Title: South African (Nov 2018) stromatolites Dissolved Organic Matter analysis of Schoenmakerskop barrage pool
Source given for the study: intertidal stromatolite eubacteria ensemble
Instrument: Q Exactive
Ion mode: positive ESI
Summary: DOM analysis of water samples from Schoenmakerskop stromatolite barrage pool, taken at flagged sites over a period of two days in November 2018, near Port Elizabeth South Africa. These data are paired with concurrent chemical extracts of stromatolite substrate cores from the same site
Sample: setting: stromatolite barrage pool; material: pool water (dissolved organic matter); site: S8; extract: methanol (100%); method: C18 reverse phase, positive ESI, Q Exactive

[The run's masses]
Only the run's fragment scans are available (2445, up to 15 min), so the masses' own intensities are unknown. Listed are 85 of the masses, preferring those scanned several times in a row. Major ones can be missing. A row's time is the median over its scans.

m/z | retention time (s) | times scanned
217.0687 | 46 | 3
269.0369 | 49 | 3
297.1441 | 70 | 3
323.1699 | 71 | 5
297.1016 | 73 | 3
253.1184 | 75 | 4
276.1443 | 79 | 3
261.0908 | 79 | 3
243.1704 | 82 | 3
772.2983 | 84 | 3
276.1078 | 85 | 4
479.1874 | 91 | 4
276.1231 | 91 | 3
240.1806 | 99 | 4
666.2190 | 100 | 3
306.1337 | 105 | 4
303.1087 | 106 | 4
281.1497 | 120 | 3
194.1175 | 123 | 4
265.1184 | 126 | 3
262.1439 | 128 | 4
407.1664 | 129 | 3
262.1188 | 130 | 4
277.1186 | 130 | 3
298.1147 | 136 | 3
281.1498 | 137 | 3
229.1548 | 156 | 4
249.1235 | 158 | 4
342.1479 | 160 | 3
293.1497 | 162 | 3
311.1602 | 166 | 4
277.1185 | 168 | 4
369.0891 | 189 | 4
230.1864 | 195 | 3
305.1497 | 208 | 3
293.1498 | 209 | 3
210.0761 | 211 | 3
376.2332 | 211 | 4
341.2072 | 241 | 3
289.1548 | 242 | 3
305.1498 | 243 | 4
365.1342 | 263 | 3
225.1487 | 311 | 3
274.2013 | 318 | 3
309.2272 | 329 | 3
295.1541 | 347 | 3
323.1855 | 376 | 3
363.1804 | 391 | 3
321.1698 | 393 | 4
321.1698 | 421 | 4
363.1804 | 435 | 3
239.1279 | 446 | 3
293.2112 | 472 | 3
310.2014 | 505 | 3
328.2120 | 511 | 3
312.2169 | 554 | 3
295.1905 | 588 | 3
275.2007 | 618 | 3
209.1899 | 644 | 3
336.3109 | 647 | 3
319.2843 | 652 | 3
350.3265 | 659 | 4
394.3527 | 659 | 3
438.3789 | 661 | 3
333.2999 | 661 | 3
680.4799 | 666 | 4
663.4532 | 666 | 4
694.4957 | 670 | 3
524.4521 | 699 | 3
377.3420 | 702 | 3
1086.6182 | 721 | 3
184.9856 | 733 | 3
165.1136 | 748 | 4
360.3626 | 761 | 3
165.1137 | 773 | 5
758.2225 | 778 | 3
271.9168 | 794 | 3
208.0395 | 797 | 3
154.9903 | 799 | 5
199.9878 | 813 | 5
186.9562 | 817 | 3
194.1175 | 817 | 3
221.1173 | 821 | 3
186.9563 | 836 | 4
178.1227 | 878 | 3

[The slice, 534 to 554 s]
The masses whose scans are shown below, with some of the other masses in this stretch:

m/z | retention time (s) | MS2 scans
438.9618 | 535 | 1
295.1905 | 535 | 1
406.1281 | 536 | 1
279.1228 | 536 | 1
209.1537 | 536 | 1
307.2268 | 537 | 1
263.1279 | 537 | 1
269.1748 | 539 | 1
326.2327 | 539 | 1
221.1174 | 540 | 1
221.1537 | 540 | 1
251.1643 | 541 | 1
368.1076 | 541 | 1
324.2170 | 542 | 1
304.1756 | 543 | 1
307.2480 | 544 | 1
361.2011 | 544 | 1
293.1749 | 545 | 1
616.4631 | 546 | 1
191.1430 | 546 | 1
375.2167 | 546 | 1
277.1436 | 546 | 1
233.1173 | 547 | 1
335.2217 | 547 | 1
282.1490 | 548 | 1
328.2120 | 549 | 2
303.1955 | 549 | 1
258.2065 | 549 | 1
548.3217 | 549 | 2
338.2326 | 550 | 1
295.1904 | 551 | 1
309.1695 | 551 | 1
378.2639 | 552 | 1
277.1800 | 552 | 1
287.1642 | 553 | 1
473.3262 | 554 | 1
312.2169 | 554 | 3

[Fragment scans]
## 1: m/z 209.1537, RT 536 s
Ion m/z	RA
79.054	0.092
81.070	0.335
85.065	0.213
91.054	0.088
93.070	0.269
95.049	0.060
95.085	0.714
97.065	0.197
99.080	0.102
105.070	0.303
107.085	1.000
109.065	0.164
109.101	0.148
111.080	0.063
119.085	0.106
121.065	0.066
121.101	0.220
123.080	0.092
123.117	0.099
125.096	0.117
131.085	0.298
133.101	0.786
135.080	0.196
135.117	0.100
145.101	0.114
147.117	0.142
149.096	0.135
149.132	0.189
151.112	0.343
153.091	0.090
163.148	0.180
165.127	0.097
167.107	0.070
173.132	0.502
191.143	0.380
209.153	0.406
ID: Composition C13H21O2+; not identified further. Estimated probability 1.00.
Peaks:
- 79.054: C6H7+ (loss of C7H14O2)
- 81.070: C6H9+ (loss of C7H12O2)
- 85.065: C5H9O+ (loss of C8H12O)
- 91.054: C7H7+ (loss of C6H14O2)
- 93.070: C7H9+ (loss of C6H12O2)
- 95.049: C6H7O+ (loss of C7H14O)
- 95.085: C7H11+ (loss of C6H10O2)
- 97.065: C6H9O+ (loss of C7H12O)
- 99.080: C6H11O+ (loss of C7H10O)
- 105.070: C8H9+ (loss of C5H12O2)
- 107.085: C8H11+ (loss of C5H10O2)
- 109.065: C7H9O+ (loss of C6H12O)
- 109.101: C8H13+ (loss of C5H8O2)
- 111.080: C7H11O+ (loss of C6H10O)
- 119.085: C9H11+ (loss of C4H10O2)
- 121.065: C8H9O+ (loss of C5H12O)
- 123.080: C8H11O+ (loss of C5H10O)
- 123.117: C9H15+ (loss of C4H6O2)
- 125.096: C8H13O+ (loss of C5H8O)
- 131.085: C10H11+
- 135.080: C9H11O+ (loss of C4H10O)
- 135.117: C10H15+ (loss of C3H6O2)
- 145.101: C11H13+
- 147.117: C11H15+ (loss of C2H6O2)
- 149.096: C10H13O+ (loss of C3H8O)
- 149.132: C11H17+ (loss of C2H4O2)
- 151.112: C10H15O+ (loss of C3H6O)
- 153.091: C9H13O2+ (loss of C4H8)
- 163.148: C12H19+ (loss of CH2O2)
- 165.127: C11H17O+ (loss of C2H4O)
- 167.107: C10H15O2+ (loss of C3H6)
- 173.132: C13H17+ (loss of 2 H2O)
- 191.143: C13H19O+ (loss of H2O)
- 209.153: precursor

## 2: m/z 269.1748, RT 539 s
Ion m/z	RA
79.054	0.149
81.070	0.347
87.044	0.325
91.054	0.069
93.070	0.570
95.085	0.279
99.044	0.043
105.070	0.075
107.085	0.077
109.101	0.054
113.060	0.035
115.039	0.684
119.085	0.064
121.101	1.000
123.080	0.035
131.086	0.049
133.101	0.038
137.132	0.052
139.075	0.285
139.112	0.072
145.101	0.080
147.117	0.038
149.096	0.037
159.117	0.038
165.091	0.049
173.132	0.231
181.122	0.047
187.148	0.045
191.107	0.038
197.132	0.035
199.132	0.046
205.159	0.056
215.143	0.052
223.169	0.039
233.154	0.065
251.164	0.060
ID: Composition C15H25O4+; not identified further. Estimated probability 0.99.
Peaks:
- 79.054: C6H7+ (loss of C9H18O4)
- 81.070: C6H9+ (loss of C9H16O4)
- 87.044: C4H7O2+ (loss of C11H18O2)
- 91.054: C7H7+ (loss of C8H18O4)
- 93.070: C7H9+ (loss of C8H16O4)
- 95.085: C7H11+ (loss of C8H14O4)
- 99.044: C5H7O2+ (loss of C10H18O2)
- 105.070: C8H9+ (loss of C7H16O4)
- 107.085: C8H11+ (loss of C7H14O4)
- 109.101: C8H13+ (loss of C7H12O4)
- 115.039: C5H7O3+ (loss of C10H18O)
- 119.085: C9H11+ (loss of C6H14O4)
- 131.086: C10H11+
- 137.132: C10H17+ (loss of C5H8O4)
- 139.075: C8H11O2+ (loss of C7H14O2)
- 139.112: C9H15O+ (loss of C6H10O3)
- 145.101: C11H13+
- 165.091: C10H13O2+ (loss of C5H12O2)
- 173.132: C13H17+
- 181.122: C11H17O2+ (loss of C4H8O2)
- 187.148: C14H19+
- 199.132: C11H19O3+ (loss of C4H6O)
- 205.159: C14H21O+ (loss of CH2O2 + H2O)
- 215.143: C15H19O+ (loss of 3 H2O)
- 233.154: C15H21O2+ (loss of 2 H2O)
- 251.164: C15H23O3+ (loss of H2O)

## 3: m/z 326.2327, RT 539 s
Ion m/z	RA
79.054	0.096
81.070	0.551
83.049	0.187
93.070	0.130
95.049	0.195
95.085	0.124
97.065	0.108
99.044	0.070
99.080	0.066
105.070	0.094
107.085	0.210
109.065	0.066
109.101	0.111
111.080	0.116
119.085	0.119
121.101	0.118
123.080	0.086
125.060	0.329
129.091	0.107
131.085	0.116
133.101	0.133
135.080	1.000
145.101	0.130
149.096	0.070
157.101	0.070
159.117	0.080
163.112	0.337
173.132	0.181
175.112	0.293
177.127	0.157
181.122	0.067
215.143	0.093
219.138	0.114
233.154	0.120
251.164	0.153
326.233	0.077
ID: Composition C18H32NO4+; not identified further. Estimated probability 0.99.
Peaks:
- 79.054: C6H7+
- 81.070: C6H9+
- 83.049: C5H7O+
- 93.070: C7H9+
- 95.049: C6H7O+
- 95.085: C7H11+
- 97.065: C6H9O+
- 99.044: C5H7O2+
- 99.080: C6H11O+
- 105.070: C8H9+
- 107.085: C8H11+
- 109.065: C7H9O+
- 109.101: C8H13+
- 111.080: C7H11O+
- 119.085: C9H11+
- 123.080: C8H11O+
- 125.060: C7H9O2+
- 129.091: C7H13O2+ (loss of C11H19NO2)
- 131.085: C10H11+
- 135.080: C9H11O+ (loss of C9H21NO3)
- 145.101: C11H13+
- 149.096: C10H13O+ (loss of C8H19NO3)
- 157.101: C12H13+
- 159.117: C12H15+
- 163.112: C11H15O+ (loss of C7H17NO3)
- 173.132: C13H17+
- 175.112: C12H15O+
- 177.127: C12H17O+ (loss of C6H15NO3)
- 181.122: C11H17O2+ (loss of C7H15NO2)
- 215.143: C15H19O+
- 233.154: C15H21O2+
- 251.164: C15H23O3+ (loss of C3H9NO)
- 326.233: precursor

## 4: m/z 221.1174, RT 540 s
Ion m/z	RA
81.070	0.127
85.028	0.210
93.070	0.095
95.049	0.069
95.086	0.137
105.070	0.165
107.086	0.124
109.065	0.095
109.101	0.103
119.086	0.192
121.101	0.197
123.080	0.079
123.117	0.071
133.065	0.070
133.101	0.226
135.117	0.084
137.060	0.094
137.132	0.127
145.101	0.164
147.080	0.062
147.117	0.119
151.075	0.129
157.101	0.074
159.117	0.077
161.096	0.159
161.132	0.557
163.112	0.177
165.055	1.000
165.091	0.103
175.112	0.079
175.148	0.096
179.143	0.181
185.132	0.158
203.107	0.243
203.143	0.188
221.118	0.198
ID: Composition C13H17O3+; not identified further. Estimated probability 1.00.
Peaks:
- 81.070: C6H9+ (loss of C7H8O3)
- 85.028: C4H5O2+ (loss of C9H12O)
- 93.070: C7H9+ (loss of C6H8O3)
- 95.049: C6H7O+ (loss of C7H10O2)
- 95.086: C7H11+ (loss of C6H6O3)
- 105.070: C8H9+ (loss of C5H8O3)
- 107.086: C8H11+ (loss of C5H6O3)
- 109.065: C7H9O+ (loss of C6H8O2)
- 109.101: C8H13+ (loss of C5H4O3)
- 119.086: C9H11+ (loss of C4H6O3)
- 123.080: C8H11O+ (loss of C5H6O2)
- 123.117: C9H15+ (loss of C4H2O3)
- 133.065: C9H9O+ (loss of C4H8O2)
- 135.117: C10H15+ (loss of C3H2O3)
- 137.060: C8H9O2+ (loss of C5H8O)
- 137.132: C10H17+ (loss of C3O3)
- 145.101: C11H13+ (loss of C2H4O3)
- 147.080: C10H11O+ (loss of C3H6O2)
- 147.117: C11H15+ (loss of C2H2O3)
- 151.075: C9H11O2+ (loss of C4H6O)
- 157.101: C12H13+ (loss of CH2O2 + H2O)
- 159.117: C12H15+ (loss of CH2O3)
- 161.096: C11H13O+ (loss of C2H4O2)
- 163.112: C11H15O+ (loss of C2H2O2)
- 165.055: C9H9O3+ (loss of C4H8)
- 165.091: C10H13O2+ (loss of C3H4O)
- 175.112: C12H15O+ (loss of CH2O2)
- 203.107: C13H15O2+ (loss of H2O)
- 221.118: precursor

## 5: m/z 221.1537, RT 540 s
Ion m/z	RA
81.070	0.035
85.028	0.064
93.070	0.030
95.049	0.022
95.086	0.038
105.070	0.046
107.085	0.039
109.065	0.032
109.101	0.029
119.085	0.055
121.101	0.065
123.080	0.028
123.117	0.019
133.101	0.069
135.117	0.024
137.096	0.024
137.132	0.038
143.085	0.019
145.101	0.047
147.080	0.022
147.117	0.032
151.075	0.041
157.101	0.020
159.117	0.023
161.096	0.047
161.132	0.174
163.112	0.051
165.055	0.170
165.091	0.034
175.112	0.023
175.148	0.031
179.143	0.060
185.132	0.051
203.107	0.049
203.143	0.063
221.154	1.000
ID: Composition C14H21O2+; not identified further. Estimated probability 0.99.
Peaks:
- 81.070: C6H9+ (loss of C8H12O2)
- 85.028: C4H5O2+ (loss of C10H16)
- 93.070: C7H9+ (loss of C7H12O2)
- 95.049: C6H7O+ (loss of C8H14O)
- 95.086: C7H11+ (loss of C7H10O2)
- 105.070: C8H9+ (loss of C6H12O2)
- 107.085: C8H11+ (loss of C6H10O2)
- 109.065: C7H9O+ (loss of C7H12O)
- 109.101: C8H13+ (loss of C6H8O2)
- 119.085: C9H11+ (loss of C5H10O2)
- 123.080: C8H11O+ (loss of C6H10O)
- 123.117: C9H15+ (loss of C5H6O2)
- 135.117: C10H15+ (loss of C4H6O2)
- 137.096: C9H13O+ (loss of C5H8O)
- 137.132: C10H17+ (loss of C4H4O2)
- 143.085: C11H11+
- 145.101: C11H13+ (loss of C3H8O2)
- 147.080: C10H11O+ (loss of C4H10O)
- 147.117: C11H15+ (loss of C3H6O2)
- 151.075: C9H11O2+ (loss of C5H10)
- 157.101: C12H13+
- 159.117: C12H15+ (loss of C2H6O2)
- 161.096: C11H13O+ (loss of C3H8O)
- 161.132: C12H17+ (loss of C2H4O2)
- 163.112: C11H15O+ (loss of C3H6O)
- 165.091: C10H13O2+ (loss of C4H8)
- 175.112: C12H15O+ (loss of C2H6O)
- 175.148: C13H19+ (loss of CH2O2)
- 179.143: C12H19O+ (loss of C2H2O)
- 185.132: C14H17+ (loss of 2 H2O)
- 203.143: C14H19O+ (loss of H2O)
- 221.154: precursor

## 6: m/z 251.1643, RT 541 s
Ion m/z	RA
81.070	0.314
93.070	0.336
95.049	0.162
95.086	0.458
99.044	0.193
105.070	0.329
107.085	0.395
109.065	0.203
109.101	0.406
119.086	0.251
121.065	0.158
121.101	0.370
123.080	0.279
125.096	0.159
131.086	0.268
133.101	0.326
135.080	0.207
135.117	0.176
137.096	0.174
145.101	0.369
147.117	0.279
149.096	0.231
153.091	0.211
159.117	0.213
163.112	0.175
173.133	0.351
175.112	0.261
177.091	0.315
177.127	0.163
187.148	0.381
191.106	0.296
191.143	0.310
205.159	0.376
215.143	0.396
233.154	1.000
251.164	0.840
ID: Composition C15H23O3+; not identified further. Estimated probability 1.00.
Peaks:
- 81.070: C6H9+ (loss of C9H14O3)
- 93.070: C7H9+ (loss of C8H14O3)
- 95.049: C6H7O+ (loss of C9H16O2)
- 95.086: C7H11+ (loss of C8H12O3)
- 99.044: C5H7O2+ (loss of C10H16O)
- 105.070: C8H9+ (loss of C7H14O3)
- 107.085: C8H11+ (loss of C7H12O3)
- 109.065: C7H9O+ (loss of C8H14O2)
- 109.101: C8H13+ (loss of C7H10O3)
- 119.086: C9H11+ (loss of C6H12O3)
- 121.065: C8H9O+ (loss of C7H14O2)
- 123.080: C8H11O+ (loss of C7H12O2)
- 125.096: C8H13O+ (loss of C7H10O2)
- 131.086: C10H11+ (loss of C5H12O3)
- 135.080: C9H11O+ (loss of C6H12O2)
- 135.117: C10H15+ (loss of C5H8O3)
- 137.096: C9H13O+ (loss of C6H10O2)
- 145.101: C11H13+ (loss of C4H10O3)
- 147.117: C11H15+ (loss of C4H8O3)
- 149.096: C10H13O+ (loss of C5H10O2)
- 153.091: C9H13O2+ (loss of C6H10O)
- 159.117: C12H15+ (loss of C3H8O3)
- 163.112: C11H15O+ (loss of C4H8O2)
- 173.133: C13H17+ (loss of C2H6O3)
- 175.112: C12H15O+ (loss of C3H8O2)
- 177.091: C11H13O2+ (loss of C4H10O)
- 177.127: C12H17O+ (loss of C3H6O2)
- 187.148: C14H19+ (loss of CH2O2 + H2O)
- 191.106: C12H15O2+ (loss of C3H8O)
- 191.143: C13H19O+ (loss of C2H4O2)
- 205.159: C14H21O+ (loss of CH2O2)
- 215.143: C15H19O+ (loss of 2 H2O)
- 233.154: C15H21O2+ (loss of H2O)
- 251.164: precursor

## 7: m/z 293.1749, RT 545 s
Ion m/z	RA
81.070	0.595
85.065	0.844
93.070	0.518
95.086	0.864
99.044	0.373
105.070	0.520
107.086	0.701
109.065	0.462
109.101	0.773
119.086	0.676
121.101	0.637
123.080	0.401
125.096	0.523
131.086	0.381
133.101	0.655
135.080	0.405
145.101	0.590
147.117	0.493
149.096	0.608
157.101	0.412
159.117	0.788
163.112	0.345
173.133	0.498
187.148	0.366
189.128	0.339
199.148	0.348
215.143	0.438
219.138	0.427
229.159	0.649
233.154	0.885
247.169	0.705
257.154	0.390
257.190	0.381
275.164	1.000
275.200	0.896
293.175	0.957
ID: Composition C17H25O4+; not identified further. Estimated probability 1.00.
Peaks:
- 81.070: C6H9+
- 85.065: C5H9O+
- 93.070: C7H9+
- 95.086: C7H11+ (loss of C10H14O4)
- 99.044: C5H7O2+ (loss of C12H18O2)
- 105.070: C8H9+ (loss of C9H16O4)
- 107.086: C8H11+ (loss of C9H14O4)
- 109.065: C7H9O+ (loss of C10H16O3)
- 109.101: C8H13+ (loss of C9H12O4)
- 119.086: C9H11+ (loss of C8H14O4)
- 123.080: C8H11O+ (loss of C9H14O3)
- 125.096: C8H13O+ (loss of C9H12O3)
- 131.086: C10H11+ (loss of C7H14O4)
- 135.080: C9H11O+ (loss of C8H14O3)
- 145.101: C11H13+ (loss of C6H12O4)
- 147.117: C11H15+ (loss of C6H10O4)
- 149.096: C10H13O+ (loss of C7H12O3)
- 157.101: C12H13+ (loss of C5H12O4)
- 159.117: C12H15+ (loss of C5H10O4)
- 163.112: C11H15O+ (loss of C6H10O3)
- 173.133: C13H17+ (loss of C4H8O4)
- 187.148: C14H19+ (loss of C3H6O4)
- 189.128: C13H17O+ (loss of C4H8O3)
- 199.148: C15H19+ (loss of C2H6O4)
- 215.143: C15H19O+ (loss of C2H6O3)
- 219.138: C14H19O2+ (loss of C3H6O2)
- 229.159: C16H21O+ (loss of CH2O2 + H2O)
- 233.154: C15H21O2+ (loss of C2H4O2)
- 247.169: C16H23O2+ (loss of CH2O2)
- 257.154: C17H21O2+ (loss of 2 H2O)
- 275.164: C17H23O3+ (loss of H2O)
- 293.175: precursor

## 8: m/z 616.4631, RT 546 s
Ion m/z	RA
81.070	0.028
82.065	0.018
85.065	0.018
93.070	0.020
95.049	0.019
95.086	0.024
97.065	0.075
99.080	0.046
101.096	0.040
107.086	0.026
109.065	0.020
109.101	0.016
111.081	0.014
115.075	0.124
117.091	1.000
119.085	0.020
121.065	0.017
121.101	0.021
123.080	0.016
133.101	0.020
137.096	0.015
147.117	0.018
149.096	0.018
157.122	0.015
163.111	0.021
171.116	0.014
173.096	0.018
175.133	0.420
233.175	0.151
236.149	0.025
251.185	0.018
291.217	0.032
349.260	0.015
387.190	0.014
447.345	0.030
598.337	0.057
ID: PPG (10), CC(O)COC(C)COC(C)COC(C)COC(C)COC(C)COC(C)COC(C)COC(C)COC(C)CO or a close isomer (C30H62O11, [M+NH4]+). Estimated probability 0.92.
Possible structures for C30H62O11 [M+NH4]+ (probability):
- 0.47 PPG (10), CC(O)COC(C)COC(C)COC(C)COC(C)COC(C)COC(C)COC(C)COC(C)COC(C)CO
- 0.10 CC(O)COC(C)COC(C)COC(C)COC(C)COCC(C)OCC(C)OCC(C)OCC(C)OCC(C)O
- 0.43 something else
Peaks:
- 97.065: C6H9O+
- 99.080: C6H11O+
- 115.075: C6H11O2+
- 117.091: C6H13O2+
- 175.133: C9H19O3+
- 233.175: C12H25O4+

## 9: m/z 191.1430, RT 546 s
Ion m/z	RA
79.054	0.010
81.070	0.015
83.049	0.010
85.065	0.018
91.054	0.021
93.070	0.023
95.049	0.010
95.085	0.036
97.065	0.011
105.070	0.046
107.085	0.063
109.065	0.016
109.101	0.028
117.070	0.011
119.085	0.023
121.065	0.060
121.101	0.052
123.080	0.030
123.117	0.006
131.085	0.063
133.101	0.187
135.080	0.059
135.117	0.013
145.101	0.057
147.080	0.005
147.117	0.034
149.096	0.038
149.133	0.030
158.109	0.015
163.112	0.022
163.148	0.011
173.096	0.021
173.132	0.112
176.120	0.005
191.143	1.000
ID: Composition C13H19O+; not identified further. Estimated probability 1.00.
Peaks:
- 79.054: C6H7+ (loss of C7H12O)
- 81.070: C6H9+ (loss of C7H10O)
- 83.049: C5H7O+ (loss of C8H12)
- 85.065: C5H9O+ (loss of C8H10)
- 91.054: C7H7+ (loss of C6H12O)
- 93.070: C7H9+ (loss of C6H10O)
- 95.049: C6H7O+ (loss of C7H12)
- 95.085: C7H11+ (loss of C6H8O)
- 97.065: C6H9O+ (loss of C7H10)
- 105.070: C8H9+ (loss of C5H10O)
- 107.085: C8H11+ (loss of C5H8O)
- 109.065: C7H9O+ (loss of C6H10)
- 109.101: C8H13+ (loss of C5H6O)
- 117.070: C9H9+ (loss of C4H10O)
- 119.085: C9H11+ (loss of C4H8O)
- 121.065: C8H9O+ (loss of C5H10)
- 123.080: C8H11O+ (loss of C5H8)
- 131.085: C10H11+ (loss of C3H8O)
- 135.080: C9H11O+ (loss of C4H8)
- 135.117: C10H15+ (loss of C3H4O)
- 145.101: C11H13+ (loss of C2H6O)
- 147.117: C11H15+ (loss of C2H4O)
- 149.096: C10H13O+ (loss of C3H6)
- 149.133: C11H17+ (loss of C2H2O)
- 163.112: C11H15O+ (loss of C2H4)
- 163.148: C12H19+ (loss of CO)
- 173.132: C13H17+ (loss of H2O)
- 191.143: precursor

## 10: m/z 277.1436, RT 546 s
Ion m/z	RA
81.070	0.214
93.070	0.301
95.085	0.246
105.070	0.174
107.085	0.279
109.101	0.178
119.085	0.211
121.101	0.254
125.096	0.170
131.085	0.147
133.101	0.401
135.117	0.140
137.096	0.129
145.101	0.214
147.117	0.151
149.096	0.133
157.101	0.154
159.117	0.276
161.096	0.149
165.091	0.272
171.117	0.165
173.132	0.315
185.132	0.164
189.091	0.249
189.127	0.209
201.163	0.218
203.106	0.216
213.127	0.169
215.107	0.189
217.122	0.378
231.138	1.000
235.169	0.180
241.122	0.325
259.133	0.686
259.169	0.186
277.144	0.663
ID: Composition C16H21O4+; not identified further. Estimated probability 0.99.
Possible structures (probability):
- 0.17 CC1=C(C)C(=O)C(CCC2(C)CCC(=O)O2)=C(C)C1=O as [M+H]+
- 0.11 Tocopheronic acid, CC1=C(C)C(=O)C(CCC(C)(O)CCC(=O)O)=C(C)C1=O as [M+H-H2O]+
- 0.09 CC(=CCC1=C(C)C(=O)C(C)=C(C)C1=O)CCC(=O)O as [M+H]+
- 0.63 something else
Peaks:
- 81.070: C6H9+ (loss of C10H12O4)
- 93.070: C7H9+ (loss of C9H12O4)
- 95.085: C7H11+ (loss of C9H10O4)
- 105.070: C8H9+ (loss of C8H12O4)
- 107.085: C8H11+ (loss of C8H10O4)
- 109.101: C8H13+ (loss of C8H8O4)
- 119.085: C9H11+ (loss of C7H10O4)
- 125.096: C8H13O+ (loss of C8H8O3)
- 131.085: C10H11+ (loss of C6H10O4)
- 135.117: C10H15+ (loss of C6H6O4)
- 137.096: C9H13O+ (loss of C7H8O3)
- 145.101: C11H13+ (loss of C5H8O4)
- 147.117: C11H15+ (loss of C5H6O4)
- 149.096: C10H13O+ (loss of C6H8O3)
- 157.101: C12H13+ (loss of C4H8O4)
- 159.117: C12H15+ (loss of C4H6O4)
- 161.096: C11H13O+ (loss of C5H8O3)
- 165.091: C10H13O2+ (loss of C6H8O2)
- 171.117: C13H15+ (loss of C3H6O4)
- 173.132: C13H17+ (loss of C3H4O4)
- 185.132: C14H17+ (loss of C2H4O4)
- 189.091: C12H13O2+ (loss of C4H8O2)
- 189.127: C13H17O+ (loss of C3H4O3)
- 203.106: C13H15O2+ (loss of C3H6O2)
- 213.127: C15H17O+ (loss of CH2O2 + H2O)
- 215.107: C14H15O2+ (loss of C2H6O2)
- 217.122: C14H17O2+ (loss of C2H4O2)
- 231.138: C15H19O2+ (loss of CH2O2)
- 241.122: C16H17O2+ (loss of 2 H2O)
- 259.133: C16H19O3+ (loss of H2O)
- 277.144: precursor

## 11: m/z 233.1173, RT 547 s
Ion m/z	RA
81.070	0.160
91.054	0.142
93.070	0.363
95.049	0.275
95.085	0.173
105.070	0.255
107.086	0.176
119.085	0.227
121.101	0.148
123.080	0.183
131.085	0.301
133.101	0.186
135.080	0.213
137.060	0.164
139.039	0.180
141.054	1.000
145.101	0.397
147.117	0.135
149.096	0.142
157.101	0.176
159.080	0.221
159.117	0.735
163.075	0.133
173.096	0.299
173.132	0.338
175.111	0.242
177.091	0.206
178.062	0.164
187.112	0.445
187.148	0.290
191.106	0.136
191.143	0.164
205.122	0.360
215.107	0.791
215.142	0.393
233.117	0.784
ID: Composition C14H17O3+; not identified further. Estimated probability 1.00.
Peaks:
- 81.070: C6H9+ (loss of C8H8O3)
- 91.054: C7H7+ (loss of C7H10O3)
- 93.070: C7H9+ (loss of C7H8O3)
- 95.049: C6H7O+ (loss of C8H10O2)
- 95.085: C7H11+ (loss of C7H6O3)
- 105.070: C8H9+ (loss of C6H8O3)
- 107.086: C8H11+ (loss of C6H6O3)
- 119.085: C9H11+ (loss of C5H6O3)
- 123.080: C8H11O+ (loss of C6H6O2)
- 131.085: C10H11+ (loss of C4H6O3)
- 135.080: C9H11O+ (loss of C5H6O2)
- 137.060: C8H9O2+ (loss of C6H8O)
- 139.039: C7H7O3+ (loss of C7H10)
- 141.054: C7H9O3+ (loss of C7H8)
- 145.101: C11H13+ (loss of C3H4O3)
- 147.117: C11H15+ (loss of C3H2O3)
- 149.096: C10H13O+ (loss of C4H4O2)
- 157.101: C12H13+ (loss of C2H4O3)
- 159.080: C11H11O+ (loss of C3H6O2)
- 159.117: C12H15+ (loss of C2H2O3)
- 163.075: C10H11O2+ (loss of C4H6O)
- 173.096: C12H13O+ (loss of C2H4O2)
- 175.111: C12H15O+ (loss of C2H2O2)
- 177.091: C11H13O2+ (loss of C3H4O)
- 178.062: C10H10O3+•
- 187.112: C13H15O+ (loss of CH2O2)
- 191.106: C12H15O2+ (loss of C2H2O)
- 205.122: C13H17O2+ (loss of CO)
- 215.107: C14H15O2+ (loss of H2O)
- 233.117: precursor

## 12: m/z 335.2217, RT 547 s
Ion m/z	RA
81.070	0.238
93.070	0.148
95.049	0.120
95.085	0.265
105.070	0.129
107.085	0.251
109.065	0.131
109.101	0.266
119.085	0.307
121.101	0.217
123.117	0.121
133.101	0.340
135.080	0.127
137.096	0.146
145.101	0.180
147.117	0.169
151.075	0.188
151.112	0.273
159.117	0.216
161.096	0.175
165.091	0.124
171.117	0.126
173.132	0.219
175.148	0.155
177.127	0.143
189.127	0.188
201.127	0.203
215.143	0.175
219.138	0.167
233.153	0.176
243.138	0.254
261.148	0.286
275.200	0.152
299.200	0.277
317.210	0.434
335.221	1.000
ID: Composition C20H31O4+; not identified further. Estimated probability 1.00.
Peaks:
- 81.070: C6H9+
- 93.070: C7H9+
- 95.049: C6H7O+
- 95.085: C7H11+
- 105.070: C8H9+
- 107.085: C8H11+
- 109.065: C7H9O+
- 109.101: C8H13+
- 119.085: C9H11+
- 123.117: C9H15+
- 135.080: C9H11O+
- 137.096: C9H13O+ (loss of C11H18O3)
- 145.101: C11H13+ (loss of C9H18O4)
- 147.117: C11H15+ (loss of C9H16O4)
- 151.075: C9H11O2+ (loss of C11H20O2)
- 151.112: C10H15O+ (loss of C10H16O3)
- 159.117: C12H15+ (loss of C8H16O4)
- 161.096: C11H13O+ (loss of C9H18O3)
- 165.091: C10H13O2+ (loss of C10H18O2)
- 171.117: C13H15+ (loss of C7H16O4)
- 173.132: C13H17+ (loss of C7H14O4)
- 175.148: C13H19+ (loss of C7H12O4)
- 177.127: C12H17O+ (loss of C8H14O3)
- 189.127: C13H17O+ (loss of C7H14O3)
- 201.127: C14H17O+ (loss of C6H14O3)
- 215.143: C15H19O+ (loss of C5H12O3)
- 219.138: C14H19O2+ (loss of C6H12O2)
- 233.153: C15H21O2+ (loss of C5H10O2)
- 261.148: C16H21O3+ (loss of C4H10O)
- 275.200: C18H27O2+ (loss of C2H4O2)
- 299.200: C20H27O2+ (loss of 2 H2O)
- 317.210: C20H29O3+ (loss of H2O)
- 335.221: precursor

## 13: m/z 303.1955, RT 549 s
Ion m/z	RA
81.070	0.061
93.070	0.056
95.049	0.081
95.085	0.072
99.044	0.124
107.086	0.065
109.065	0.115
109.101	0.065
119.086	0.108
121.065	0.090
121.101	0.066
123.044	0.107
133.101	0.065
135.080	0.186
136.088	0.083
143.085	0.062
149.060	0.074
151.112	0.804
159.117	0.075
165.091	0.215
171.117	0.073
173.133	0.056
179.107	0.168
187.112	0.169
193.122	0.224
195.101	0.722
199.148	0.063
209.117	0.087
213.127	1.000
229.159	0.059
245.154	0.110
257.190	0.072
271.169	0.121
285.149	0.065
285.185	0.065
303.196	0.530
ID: Composition C19H27O3+; not identified further. Estimated probability 0.99.
Peaks:
- 81.070: C6H9+
- 93.070: C7H9+
- 95.049: C6H7O+
- 95.085: C7H11+
- 99.044: C5H7O2+
- 107.086: C8H11+ (loss of C11H16O3)
- 109.065: C7H9O+ (loss of C12H18O2)
- 109.101: C8H13+ (loss of C11H14O3)
- 119.086: C9H11+ (loss of C10H16O3)
- 121.065: C8H9O+ (loss of C11H18O2)
- 123.044: C7H7O2+ (loss of C12H20O)
- 135.080: C9H11O+ (loss of C10H16O2)
- 143.085: C11H11+ (loss of C8H16O3)
- 149.060: C9H9O2+ (loss of C10H18O)
- 151.112: C10H15O+ (loss of C9H12O2)
- 159.117: C12H15+ (loss of C7H12O3)
- 165.091: C10H13O2+ (loss of C9H14O)
- 171.117: C13H15+ (loss of C6H12O3)
- 173.133: C13H17+ (loss of C6H10O3)
- 179.107: C11H15O2+ (loss of C8H12O)
- 187.112: C13H15O+ (loss of C6H12O2)
- 193.122: C12H17O2+ (loss of C7H10O)
- 195.101: C11H15O3+ (loss of C8H12)
- 199.148: C15H19+ (loss of C4H8O3)
- 209.117: C12H17O3+ (loss of C7H10)
- 213.127: C15H17O+ (loss of C4H10O2)
- 229.159: C16H21O+ (loss of C3H6O2)
- 245.154: C16H21O2+ (loss of C3H6O)
- 257.190: C18H25O+ (loss of CH2O2)
- 271.169: C18H23O2+ (loss of CH4O)
- 285.185: C19H25O2+ (loss of H2O)
- 303.196: precursor

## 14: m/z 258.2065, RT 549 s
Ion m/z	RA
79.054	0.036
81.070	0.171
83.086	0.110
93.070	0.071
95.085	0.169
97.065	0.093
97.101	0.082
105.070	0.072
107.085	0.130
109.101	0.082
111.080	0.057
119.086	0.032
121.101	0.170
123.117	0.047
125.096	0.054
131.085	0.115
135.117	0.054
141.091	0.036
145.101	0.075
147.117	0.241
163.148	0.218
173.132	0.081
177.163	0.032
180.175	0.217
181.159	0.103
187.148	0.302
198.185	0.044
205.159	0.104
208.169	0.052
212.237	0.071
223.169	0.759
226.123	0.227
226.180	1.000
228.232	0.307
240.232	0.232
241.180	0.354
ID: Composition C14H28NO3+; not identified further. Estimated probability 1.00.
Peaks:
- 81.070: C6H9+ (loss of C8H19NO3)
- 83.086: C6H11+ (loss of C8H17NO3)
- 93.070: C7H9+
- 95.085: C7H11+ (loss of C7H17NO3)
- 97.065: C6H9O+ (loss of C8H19NO2)
- 97.101: C7H13+ (loss of C7H15NO3)
- 105.070: C8H9+
- 107.085: C8H11+
- 109.101: C8H13+ (loss of C6H15NO3)
- 111.080: C7H11O+ (loss of C7H17NO2)
- 123.117: C9H15+ (loss of C5H13NO3)
- 125.096: C8H13O+ (loss of C6H15NO2)
- 131.085: C10H11+
- 135.117: C10H15+
- 145.101: C11H13+
- 147.117: C11H15+
- 163.148: C12H19+
- 173.132: C13H17+
- 180.175: C12H22N+ (loss of C2H6O3)
- 181.159: C12H21O+ (loss of C2H7NO2)
- 187.148: C14H19+
- 198.185: C12H24NO+ (loss of C2H4O2)
- 205.159: C14H21O+ (loss of 2 H2O + NH3)
- 208.169: C13H22NO+
- 223.169: C14H23O2+ (loss of H2O + NH3)
- 226.180: C13H24NO2+ (loss of CH4O)
- 241.180: C14H25O3+ (loss of NH3)

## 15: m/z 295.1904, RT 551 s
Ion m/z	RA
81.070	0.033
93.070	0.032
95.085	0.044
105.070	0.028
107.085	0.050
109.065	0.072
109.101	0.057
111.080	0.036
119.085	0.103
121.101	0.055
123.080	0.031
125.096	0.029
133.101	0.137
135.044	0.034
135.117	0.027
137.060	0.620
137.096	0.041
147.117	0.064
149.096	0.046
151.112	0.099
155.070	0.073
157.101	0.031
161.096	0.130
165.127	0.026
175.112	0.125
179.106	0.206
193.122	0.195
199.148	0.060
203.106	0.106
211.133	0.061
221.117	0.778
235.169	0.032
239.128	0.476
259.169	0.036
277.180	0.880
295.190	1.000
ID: Composition C17H27O4+; not identified further. Estimated probability 0.99.
Peaks:
- 95.085: C7H11+
- 107.085: C8H11+ (loss of C9H16O4)
- 109.065: C7H9O+ (loss of C10H18O3)
- 109.101: C8H13+ (loss of C9H14O4)
- 111.080: C7H11O+ (loss of C10H16O3)
- 119.085: C9H11+ (loss of C8H16O4)
- 137.060: C8H9O2+ (loss of C9H18O2)
- 137.096: C9H13O+ (loss of C8H14O3)
- 147.117: C11H15+ (loss of C6H12O4)
- 149.096: C10H13O+ (loss of C7H14O3)
- 151.112: C10H15O+ (loss of C7H12O3)
- 155.070: C8H11O3+ (loss of C9H16O)
- 161.096: C11H13O+ (loss of C6H14O3)
- 175.112: C12H15O+ (loss of C5H12O3)
- 179.106: C11H15O2+ (loss of C6H12O2)
- 193.122: C12H17O2+ (loss of C5H10O2)
- 199.148: C15H19+
- 211.133: C12H19O3+ (loss of C5H8O)
- 221.117: C13H17O3+ (loss of C4H10O)
- 239.128: C13H19O4+ (loss of C4H8)
- 259.169: C17H23O2+ (loss of 2 H2O)
- 277.180: C17H25O3+ (loss of H2O)
- 295.190: precursor

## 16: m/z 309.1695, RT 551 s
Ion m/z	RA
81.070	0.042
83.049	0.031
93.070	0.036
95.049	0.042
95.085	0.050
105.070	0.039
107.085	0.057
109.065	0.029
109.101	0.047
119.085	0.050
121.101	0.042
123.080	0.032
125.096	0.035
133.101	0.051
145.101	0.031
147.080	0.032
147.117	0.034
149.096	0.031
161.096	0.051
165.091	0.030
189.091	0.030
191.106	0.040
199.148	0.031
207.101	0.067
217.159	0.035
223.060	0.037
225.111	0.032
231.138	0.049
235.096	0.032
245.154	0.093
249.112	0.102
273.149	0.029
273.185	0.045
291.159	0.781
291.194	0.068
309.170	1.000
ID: Ion C17H25O5+, likely [M+H]+ of C17H24O5; structure open. Estimated probability 0.94.
Peaks:
- 81.070: C6H9+
- 93.070: C7H9+
- 95.049: C6H7O+
- 95.085: C7H11+
- 105.070: C8H9+
- 107.085: C8H11+
- 109.101: C8H13+
- 119.085: C9H11+ (loss of C8H14O5)
- 123.080: C8H11O+ (loss of C9H14O4)
- 125.096: C8H13O+ (loss of C9H12O4)
- 147.080: C10H11O+ (loss of C7H14O4)
- 147.117: C11H15+ (loss of C6H10O5)
- 149.096: C10H13O+ (loss of C7H12O4)
- 161.096: C11H13O+ (loss of C6H12O4)
- 191.106: C12H15O2+ (loss of C5H10O3)
- 199.148: C15H19+ (loss of C2H6O5)
- 207.101: C12H15O3+ (loss of C5H10O2)
- 217.159: C15H21O+ (loss of C2H4O4)
- 223.060: C11H11O5+ (loss of C6H14)
- 225.111: C12H17O4+ (loss of C5H8O)
- 231.138: C15H19O2+ (loss of C2H6O3)
- 235.096: C13H15O4+ (loss of C4H10O)
- 245.154: C16H21O2+ (loss of CH2O2 + H2O)
- 249.112: C14H17O4+ (loss of C3H8O)
- 291.159: C17H23O4+ (loss of H2O)
- 309.170: precursor

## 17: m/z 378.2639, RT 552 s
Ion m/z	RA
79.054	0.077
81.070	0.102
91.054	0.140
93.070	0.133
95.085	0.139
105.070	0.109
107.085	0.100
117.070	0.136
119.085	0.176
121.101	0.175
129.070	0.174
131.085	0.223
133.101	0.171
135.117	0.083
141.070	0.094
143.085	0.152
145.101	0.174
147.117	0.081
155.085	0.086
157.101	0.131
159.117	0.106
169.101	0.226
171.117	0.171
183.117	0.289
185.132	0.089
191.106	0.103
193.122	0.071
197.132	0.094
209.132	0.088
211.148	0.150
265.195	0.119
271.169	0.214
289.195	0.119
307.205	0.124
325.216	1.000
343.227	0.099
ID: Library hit: Iloprost; C22H32O4; [M+NH4]+; CC#CCC(C)C(O)C=CC1C(O)CC2CC(=CCCCC(=O)O)CC21. A positional isomer or stereoisomer could give the same spectrum.
Peaks:
- 79.054: C6H7+
- 81.070: C6H9+ (*C(C)CC#CC)
- 91.054: C7H7+
- 93.070: C7H9+
- 95.085: C7H11+
- 105.070: C8H9+
- 107.085: C8H11+
- 117.070: C9H9+
- 119.085: C9H11+
- 129.070: C10H9+
- 131.085: C10H11+
- 141.070: C11H9+
- 143.085: C11H11+
- 145.101: C11H13+
- 147.117: C11H15+
- 155.085: C12H11+
- 157.101: C12H13+
- 159.117: C12H15+
- 169.101: C13H13+
- 171.117: C13H15+
- 183.117: C14H15+
- 185.132: C14H17+ (loss of C8H19NO4)
- 197.132: C15H17+
- 289.195: C22H25+
- 307.205: C22H27O+
- 325.216: C22H29O2+ (loss of 2 H2O + NH3)
- 343.227: C22H31O3+ (loss of H2O + NH3)

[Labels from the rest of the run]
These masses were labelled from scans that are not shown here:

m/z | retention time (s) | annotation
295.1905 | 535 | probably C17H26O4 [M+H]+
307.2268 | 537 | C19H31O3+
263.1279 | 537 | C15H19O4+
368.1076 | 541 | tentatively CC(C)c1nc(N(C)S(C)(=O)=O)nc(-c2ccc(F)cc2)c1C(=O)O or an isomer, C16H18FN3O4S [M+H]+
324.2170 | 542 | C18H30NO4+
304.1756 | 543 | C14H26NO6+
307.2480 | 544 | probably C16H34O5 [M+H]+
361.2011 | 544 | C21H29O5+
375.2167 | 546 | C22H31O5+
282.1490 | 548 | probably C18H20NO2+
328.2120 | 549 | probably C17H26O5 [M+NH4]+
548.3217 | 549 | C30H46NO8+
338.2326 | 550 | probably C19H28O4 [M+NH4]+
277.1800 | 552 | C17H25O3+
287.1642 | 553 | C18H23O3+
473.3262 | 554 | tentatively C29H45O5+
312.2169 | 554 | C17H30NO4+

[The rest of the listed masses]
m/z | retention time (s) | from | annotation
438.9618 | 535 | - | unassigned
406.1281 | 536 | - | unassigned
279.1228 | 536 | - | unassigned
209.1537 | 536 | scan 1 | C13H21O2+
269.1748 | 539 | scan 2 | C15H25O4+
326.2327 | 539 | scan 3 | C18H32NO4+
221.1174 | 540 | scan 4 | C13H17O3+
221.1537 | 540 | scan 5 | C14H21O2+
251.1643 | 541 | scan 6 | C15H23O3+
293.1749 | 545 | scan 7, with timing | probably [M+H-H2O]+ of the molecule that gives 328.2120 (C17H26O5)
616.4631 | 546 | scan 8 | PPG (10) or an isomer, C30H62O11 [M+NH4]+, usually a lab contaminant
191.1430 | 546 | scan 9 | C13H19O+
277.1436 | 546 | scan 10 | C16H21O4+
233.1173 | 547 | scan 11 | C14H17O3+
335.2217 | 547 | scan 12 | C20H31O4+
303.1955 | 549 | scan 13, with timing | probably [M+H-H2O]+ of the molecule that gives 338.2326 (C19H28O4)
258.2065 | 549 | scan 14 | C14H28NO3+
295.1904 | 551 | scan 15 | C17H27O4+
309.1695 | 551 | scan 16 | probably C17H24O5 [M+H]+
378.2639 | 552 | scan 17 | putatively Iloprost, C22H32O4 [M+NH4]+

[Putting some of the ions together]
- At 549 s, 2 masses probably come from one molecule, C17H26O5: 328.2120 [M+NH4]+ and 293.1749 [M+H-H2O]+.
- At 550 s, 2 masses probably come from one molecule, C19H28O4: 338.2326 [M+NH4]+ and 303.1955 [M+H-H2O]+.